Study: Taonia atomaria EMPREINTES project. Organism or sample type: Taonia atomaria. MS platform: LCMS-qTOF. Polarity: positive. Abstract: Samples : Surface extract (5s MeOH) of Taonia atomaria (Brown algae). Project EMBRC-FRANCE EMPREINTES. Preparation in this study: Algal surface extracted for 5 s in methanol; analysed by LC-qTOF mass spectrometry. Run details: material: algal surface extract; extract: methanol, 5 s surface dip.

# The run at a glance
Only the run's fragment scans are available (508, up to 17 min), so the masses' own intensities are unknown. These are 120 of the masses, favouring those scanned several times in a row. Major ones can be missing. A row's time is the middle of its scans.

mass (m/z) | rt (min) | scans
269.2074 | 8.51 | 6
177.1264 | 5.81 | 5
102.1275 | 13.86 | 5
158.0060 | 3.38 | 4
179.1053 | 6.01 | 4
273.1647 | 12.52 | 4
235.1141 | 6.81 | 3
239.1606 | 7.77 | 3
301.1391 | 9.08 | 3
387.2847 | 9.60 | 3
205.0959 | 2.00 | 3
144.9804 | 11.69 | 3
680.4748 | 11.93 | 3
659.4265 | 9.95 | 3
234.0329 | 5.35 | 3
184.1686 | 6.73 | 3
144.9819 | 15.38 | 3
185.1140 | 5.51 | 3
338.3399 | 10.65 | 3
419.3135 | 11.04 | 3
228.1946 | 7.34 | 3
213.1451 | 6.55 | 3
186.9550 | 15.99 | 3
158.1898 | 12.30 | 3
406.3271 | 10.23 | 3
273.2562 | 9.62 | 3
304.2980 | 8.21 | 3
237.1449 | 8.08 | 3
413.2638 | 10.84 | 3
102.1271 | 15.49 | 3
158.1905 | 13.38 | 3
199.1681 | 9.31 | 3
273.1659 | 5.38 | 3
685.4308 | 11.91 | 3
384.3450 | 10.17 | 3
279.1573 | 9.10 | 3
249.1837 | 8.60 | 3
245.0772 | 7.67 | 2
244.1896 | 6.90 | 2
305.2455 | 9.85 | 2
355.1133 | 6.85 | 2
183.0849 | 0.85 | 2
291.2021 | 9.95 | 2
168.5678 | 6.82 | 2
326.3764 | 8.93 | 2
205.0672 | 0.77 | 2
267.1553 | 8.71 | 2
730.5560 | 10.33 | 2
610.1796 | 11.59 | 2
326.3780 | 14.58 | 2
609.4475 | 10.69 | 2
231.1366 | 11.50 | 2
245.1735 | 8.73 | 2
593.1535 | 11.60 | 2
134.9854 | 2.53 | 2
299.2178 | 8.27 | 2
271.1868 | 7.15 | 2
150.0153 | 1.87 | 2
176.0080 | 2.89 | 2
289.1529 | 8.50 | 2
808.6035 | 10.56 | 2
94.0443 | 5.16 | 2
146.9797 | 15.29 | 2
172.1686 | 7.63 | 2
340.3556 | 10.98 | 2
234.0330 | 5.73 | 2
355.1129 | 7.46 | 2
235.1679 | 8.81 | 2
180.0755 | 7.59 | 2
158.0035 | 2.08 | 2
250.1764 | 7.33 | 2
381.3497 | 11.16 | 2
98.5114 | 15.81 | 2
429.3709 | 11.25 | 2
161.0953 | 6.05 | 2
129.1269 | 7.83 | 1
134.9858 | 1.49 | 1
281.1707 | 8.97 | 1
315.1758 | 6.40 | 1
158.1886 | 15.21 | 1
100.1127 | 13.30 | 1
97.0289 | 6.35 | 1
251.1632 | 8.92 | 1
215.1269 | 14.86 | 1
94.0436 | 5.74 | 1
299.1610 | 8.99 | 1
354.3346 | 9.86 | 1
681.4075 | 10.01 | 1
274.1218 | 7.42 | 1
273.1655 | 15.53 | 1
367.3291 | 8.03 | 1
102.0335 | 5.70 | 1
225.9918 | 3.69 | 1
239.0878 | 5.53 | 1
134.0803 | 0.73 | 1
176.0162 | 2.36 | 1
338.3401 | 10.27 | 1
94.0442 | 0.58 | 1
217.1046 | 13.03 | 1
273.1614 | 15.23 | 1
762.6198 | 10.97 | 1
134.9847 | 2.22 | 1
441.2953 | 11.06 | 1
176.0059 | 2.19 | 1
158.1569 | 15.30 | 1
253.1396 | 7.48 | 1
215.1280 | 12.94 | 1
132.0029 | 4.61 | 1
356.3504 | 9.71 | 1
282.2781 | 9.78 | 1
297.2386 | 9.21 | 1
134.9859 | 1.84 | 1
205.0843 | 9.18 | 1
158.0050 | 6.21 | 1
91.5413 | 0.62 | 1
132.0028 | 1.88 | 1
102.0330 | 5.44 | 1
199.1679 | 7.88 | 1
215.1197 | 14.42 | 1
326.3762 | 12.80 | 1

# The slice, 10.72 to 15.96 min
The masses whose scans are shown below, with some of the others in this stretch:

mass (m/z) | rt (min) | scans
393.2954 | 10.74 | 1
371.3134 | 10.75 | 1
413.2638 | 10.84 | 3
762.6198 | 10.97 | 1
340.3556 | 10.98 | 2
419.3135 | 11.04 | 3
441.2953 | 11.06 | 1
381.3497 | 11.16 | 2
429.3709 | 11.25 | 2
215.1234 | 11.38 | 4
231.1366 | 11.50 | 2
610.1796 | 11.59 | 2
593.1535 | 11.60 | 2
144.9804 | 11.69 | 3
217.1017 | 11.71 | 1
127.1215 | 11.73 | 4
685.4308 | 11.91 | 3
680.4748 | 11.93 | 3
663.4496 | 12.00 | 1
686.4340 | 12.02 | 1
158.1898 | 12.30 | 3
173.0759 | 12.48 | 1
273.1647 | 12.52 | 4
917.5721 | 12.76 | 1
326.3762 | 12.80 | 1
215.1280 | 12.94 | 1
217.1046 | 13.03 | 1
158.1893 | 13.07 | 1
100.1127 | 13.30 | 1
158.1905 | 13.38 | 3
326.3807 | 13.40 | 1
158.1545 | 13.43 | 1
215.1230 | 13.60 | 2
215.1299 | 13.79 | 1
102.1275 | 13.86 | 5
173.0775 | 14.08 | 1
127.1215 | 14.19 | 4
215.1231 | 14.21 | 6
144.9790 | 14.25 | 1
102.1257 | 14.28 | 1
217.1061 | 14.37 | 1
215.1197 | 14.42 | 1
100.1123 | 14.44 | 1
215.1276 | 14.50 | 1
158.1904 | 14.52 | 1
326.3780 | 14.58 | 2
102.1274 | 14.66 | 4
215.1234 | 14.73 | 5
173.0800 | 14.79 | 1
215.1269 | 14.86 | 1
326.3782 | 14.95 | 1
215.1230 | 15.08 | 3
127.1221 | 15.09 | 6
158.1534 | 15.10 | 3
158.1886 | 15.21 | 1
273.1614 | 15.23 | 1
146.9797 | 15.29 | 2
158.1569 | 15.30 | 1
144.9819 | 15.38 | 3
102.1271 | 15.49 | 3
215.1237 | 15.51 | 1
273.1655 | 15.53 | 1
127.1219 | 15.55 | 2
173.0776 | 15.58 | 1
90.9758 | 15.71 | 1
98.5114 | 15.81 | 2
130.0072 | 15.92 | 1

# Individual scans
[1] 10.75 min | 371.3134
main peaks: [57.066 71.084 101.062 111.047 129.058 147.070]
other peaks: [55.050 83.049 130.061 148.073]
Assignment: Tentative composition C22H43O4+. This ion alone may not settle the call. Much of the strong signal is not assigned to this ion.

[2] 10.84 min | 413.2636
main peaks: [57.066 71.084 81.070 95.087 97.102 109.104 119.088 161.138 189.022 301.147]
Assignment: Tentative composition C24H38NaO4+.

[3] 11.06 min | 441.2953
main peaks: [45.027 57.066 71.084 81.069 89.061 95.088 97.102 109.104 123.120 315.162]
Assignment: By mass alone: 97.102 C7H13+, 89.061 C4H9O2+, 81.069 C6H9+. Commonly read as 89.061 (polyethylene glycol unit), though other structures fit.

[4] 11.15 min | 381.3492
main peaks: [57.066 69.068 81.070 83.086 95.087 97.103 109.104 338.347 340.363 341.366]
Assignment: Neutral losses: HNCO to 338.347. By mass alone: 83.086 C6H11+, 81.070 C6H9+.

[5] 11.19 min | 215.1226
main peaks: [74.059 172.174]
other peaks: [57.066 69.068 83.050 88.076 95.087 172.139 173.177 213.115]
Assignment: By mass alone: 95.087 C7H11+, 88.076 C4H10NO+.

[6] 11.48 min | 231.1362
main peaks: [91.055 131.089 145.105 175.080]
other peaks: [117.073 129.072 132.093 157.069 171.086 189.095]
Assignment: Ion formula C15H19O2+; adduct and structure open. A better scan would help confirm this. Much of the strong signal is not assigned to this ion.

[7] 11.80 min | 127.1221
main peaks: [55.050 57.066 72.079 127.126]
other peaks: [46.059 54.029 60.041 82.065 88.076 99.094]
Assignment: Tentative composition C7H15N2+. A better scan would help confirm this.

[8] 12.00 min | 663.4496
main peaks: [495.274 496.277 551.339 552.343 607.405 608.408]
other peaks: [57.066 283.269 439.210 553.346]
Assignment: Ion formula C42H64O4P+; adduct and structure open. Much of the strong signal is not assigned to this ion.

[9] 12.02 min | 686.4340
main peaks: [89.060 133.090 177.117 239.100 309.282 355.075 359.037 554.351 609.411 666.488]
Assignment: By mass alone: 89.060 C4H9O2+. Commonly read as 89.060 (polyethylene glycol unit), though other structures fit.

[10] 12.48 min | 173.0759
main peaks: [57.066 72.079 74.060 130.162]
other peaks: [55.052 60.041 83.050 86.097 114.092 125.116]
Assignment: By mass alone: 114.092 C6H12NO+, 86.097 C5H12N+, 83.050 C5H7O+, 74.060 C3H8NO+.

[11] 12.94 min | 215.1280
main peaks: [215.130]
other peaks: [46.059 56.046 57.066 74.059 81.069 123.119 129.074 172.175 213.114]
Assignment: Unassigned.

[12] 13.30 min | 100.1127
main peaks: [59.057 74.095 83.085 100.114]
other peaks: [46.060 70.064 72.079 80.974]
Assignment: By mass alone: 83.085 C6H11+, 70.064 C4H8N+.

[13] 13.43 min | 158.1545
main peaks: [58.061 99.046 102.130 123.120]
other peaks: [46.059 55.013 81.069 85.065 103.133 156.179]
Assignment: Tentative composition C9H20NO+. A better scan would help confirm this.

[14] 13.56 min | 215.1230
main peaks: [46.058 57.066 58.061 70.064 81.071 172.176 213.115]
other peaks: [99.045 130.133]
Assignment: By mass alone: 81.071 C6H9+.

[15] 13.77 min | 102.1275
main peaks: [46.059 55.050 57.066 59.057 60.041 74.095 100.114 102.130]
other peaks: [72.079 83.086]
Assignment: By mass alone: 74.095 C4H12N+.

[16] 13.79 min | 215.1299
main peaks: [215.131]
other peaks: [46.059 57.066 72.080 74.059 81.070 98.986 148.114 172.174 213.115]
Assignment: By mass alone: 81.070 C6H9+, 72.080 C4H10N+.

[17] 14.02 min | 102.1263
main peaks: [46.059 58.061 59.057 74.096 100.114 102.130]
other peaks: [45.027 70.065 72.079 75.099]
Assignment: Neutral losses: C2H4 to 74.096. By mass alone: 74.096 C4H12N+.

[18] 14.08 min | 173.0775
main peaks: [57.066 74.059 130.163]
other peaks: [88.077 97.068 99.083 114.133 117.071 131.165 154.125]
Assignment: Unassigned.

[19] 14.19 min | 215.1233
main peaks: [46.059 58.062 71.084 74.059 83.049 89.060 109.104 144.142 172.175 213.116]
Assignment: Unknown.

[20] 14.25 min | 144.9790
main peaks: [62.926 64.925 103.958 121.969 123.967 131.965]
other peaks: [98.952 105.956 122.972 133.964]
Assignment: Reads as inorganic or metal-containing ion. Confidence 0.80.

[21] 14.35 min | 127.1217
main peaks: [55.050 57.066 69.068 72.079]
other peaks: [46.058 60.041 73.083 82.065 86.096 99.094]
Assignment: Tentative composition C7H15N2+. A better scan would help confirm this. Much of the strong signal is not assigned to this ion.

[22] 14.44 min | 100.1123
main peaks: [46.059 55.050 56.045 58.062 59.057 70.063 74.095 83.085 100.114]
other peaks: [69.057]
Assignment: Neutral losses: NH3 to 83.085. By mass alone: 83.085 C6H11+, 74.095 C4H12N+.

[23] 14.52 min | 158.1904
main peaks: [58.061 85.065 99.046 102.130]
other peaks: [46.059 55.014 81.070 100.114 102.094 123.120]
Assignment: Neutral losses: C4H8 to 102.130.

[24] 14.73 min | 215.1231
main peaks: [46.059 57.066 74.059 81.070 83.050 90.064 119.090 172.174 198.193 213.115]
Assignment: By mass alone: 83.050 C5H7O+, 81.070 C6H9+.

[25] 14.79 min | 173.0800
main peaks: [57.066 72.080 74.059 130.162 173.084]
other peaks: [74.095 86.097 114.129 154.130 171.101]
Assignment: Not annotated.

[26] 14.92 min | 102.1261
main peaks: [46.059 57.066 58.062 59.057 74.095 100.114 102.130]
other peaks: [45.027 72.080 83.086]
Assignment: Neutral losses: C2H4 to 74.095. By mass alone: 74.095 C4H12N+, 72.080 C4H10N+.

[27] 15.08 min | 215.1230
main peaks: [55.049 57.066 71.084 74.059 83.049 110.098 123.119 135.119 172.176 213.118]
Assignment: Not annotated.

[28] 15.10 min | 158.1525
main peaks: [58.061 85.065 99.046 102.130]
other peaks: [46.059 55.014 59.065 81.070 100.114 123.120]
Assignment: Ion formula C9H20NO+; adduct and structure open. Much of the strong signal is not assigned to this ion.

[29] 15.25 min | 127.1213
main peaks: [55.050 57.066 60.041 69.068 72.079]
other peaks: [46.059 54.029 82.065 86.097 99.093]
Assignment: Tentative composition C7H15N2+. A better scan would help confirm this. Much of the strong signal is not assigned to this ion.

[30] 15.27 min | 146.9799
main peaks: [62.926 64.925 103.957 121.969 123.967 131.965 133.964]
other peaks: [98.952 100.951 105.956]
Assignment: Reads as inorganic or metal-containing ion. Confidence 0.80.

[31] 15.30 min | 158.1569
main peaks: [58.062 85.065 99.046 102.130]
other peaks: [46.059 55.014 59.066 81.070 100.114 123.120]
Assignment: Neutral losses: H2O + NH3 to 123.120.

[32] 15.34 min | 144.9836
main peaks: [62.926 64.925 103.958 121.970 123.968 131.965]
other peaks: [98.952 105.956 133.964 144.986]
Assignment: Reads as inorganic or metal-containing ion. Confidence 0.80.

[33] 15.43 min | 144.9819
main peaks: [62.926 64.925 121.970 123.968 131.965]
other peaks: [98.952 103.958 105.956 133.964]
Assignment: Reads as inorganic or metal-containing ion. Confidence 0.80.

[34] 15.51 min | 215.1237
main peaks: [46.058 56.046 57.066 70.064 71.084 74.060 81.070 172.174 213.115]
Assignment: By mass alone: 71.084 C5H11+.

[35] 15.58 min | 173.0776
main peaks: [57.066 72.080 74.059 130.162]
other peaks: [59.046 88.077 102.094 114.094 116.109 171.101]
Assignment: Unassigned.

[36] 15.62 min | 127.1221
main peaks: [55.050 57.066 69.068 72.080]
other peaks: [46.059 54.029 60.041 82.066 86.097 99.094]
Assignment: Tentative composition C7H15N2+. A better scan would help confirm this. Confidence 0.66.
Peak formulas, by exact mass: 72.080: C4H10N+ (C3H5N lost); 82.066: C5H8N+ (C2H7N lost); 86.097: C5H12N+ (C2H3N lost)

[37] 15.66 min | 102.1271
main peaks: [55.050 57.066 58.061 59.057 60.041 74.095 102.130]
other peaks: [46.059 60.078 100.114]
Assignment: Neutral losses: C2H4 to 74.095. By mass alone: 74.095 C4H12N+.

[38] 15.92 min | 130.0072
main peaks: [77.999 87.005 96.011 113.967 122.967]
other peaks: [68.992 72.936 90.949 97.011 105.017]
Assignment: Unknown.

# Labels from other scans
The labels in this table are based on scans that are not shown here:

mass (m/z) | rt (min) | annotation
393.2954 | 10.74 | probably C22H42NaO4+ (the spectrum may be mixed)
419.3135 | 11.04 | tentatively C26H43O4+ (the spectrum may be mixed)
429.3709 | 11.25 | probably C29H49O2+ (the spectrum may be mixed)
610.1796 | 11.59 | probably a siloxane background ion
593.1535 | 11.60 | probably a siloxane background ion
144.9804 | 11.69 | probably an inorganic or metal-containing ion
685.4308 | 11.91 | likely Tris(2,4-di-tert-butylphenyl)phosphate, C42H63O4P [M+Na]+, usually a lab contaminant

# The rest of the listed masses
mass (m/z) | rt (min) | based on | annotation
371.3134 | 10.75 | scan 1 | tentatively C22H43O4+ (the spectrum may be mixed)
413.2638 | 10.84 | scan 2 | tentatively C24H38NaO4+
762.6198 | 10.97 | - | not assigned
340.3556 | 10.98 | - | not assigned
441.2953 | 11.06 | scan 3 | not assigned
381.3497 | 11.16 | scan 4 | not assigned
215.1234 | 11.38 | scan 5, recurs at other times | not assigned (perhaps background, or a peak's tail)
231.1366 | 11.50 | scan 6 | probably C15H19O2+ (the spectrum may be mixed)
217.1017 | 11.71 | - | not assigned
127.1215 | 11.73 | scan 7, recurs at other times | tentatively C7H15N2+ (perhaps background, or a peak's tail)
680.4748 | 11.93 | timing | probably [M+NH4]+ of the molecule that gives 685.4308 (likely Tris(2,4-di-tert-butylphenyl)phosphate), usually a lab contaminant
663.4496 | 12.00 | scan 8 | probably C42H64O4P+ (the spectrum may be mixed)
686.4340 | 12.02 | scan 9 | not assigned
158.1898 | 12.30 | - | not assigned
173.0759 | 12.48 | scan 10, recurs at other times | not assigned (perhaps background, or a peak's tail)
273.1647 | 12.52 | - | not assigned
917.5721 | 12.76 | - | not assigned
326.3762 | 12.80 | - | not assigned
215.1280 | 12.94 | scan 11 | not assigned
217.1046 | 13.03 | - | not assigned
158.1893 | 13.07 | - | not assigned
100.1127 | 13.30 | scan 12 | not assigned
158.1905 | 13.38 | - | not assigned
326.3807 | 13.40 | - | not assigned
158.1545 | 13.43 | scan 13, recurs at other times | tentatively C9H20NO+ (perhaps background, or a peak's tail)
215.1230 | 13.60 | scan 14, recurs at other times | not assigned (perhaps background, or a peak's tail)
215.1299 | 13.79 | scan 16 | not assigned
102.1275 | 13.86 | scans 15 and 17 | not assigned
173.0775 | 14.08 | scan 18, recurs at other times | not assigned (perhaps background, or a peak's tail)
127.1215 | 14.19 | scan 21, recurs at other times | tentatively C7H15N2+ (the spectrum may be mixed) (perhaps background, or a peak's tail)
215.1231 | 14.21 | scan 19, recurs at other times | not assigned (perhaps background, or a peak's tail)
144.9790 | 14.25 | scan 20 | probably an inorganic or metal-containing ion
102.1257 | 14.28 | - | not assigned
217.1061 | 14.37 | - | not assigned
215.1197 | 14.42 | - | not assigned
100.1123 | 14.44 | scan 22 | not assigned
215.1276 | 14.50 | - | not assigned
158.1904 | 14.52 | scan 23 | not assigned
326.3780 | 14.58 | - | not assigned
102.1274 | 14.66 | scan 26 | not assigned
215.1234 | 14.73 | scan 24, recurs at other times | not assigned (perhaps background, or a peak's tail)
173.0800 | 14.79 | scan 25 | not assigned
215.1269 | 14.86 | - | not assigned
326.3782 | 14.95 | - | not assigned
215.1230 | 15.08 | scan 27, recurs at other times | not assigned (perhaps background, or a peak's tail)
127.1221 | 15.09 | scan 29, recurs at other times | tentatively C7H15N2+ (the spectrum may be mixed) (perhaps background, or a peak's tail)
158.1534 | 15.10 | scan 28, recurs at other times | probably C9H20NO+ (the spectrum may be mixed) (perhaps background, or a peak's tail)
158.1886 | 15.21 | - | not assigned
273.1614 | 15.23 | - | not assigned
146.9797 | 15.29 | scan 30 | probably an inorganic or metal-containing ion
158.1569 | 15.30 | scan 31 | not assigned
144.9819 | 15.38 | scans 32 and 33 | probably an inorganic or metal-containing ion
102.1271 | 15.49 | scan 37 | not assigned
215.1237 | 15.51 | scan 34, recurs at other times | not assigned (perhaps background, or a peak's tail)
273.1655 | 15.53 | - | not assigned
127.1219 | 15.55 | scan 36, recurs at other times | tentatively C7H15N2+ (perhaps background, or a peak's tail)
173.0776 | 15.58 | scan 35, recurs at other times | not assigned (perhaps background, or a peak's tail)
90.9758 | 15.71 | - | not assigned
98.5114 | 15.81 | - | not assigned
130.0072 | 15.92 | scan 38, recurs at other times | not assigned (perhaps background, or a peak's tail)

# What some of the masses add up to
- At 11.91 min, 2 masses probably come from one molecule, likely Tris(2,4-di-tert-butylphenyl)phosphate (C42H63O4P), usually a lab contaminant: 685.4308 [M+Na]+ and 680.4748 [M+NH4]+.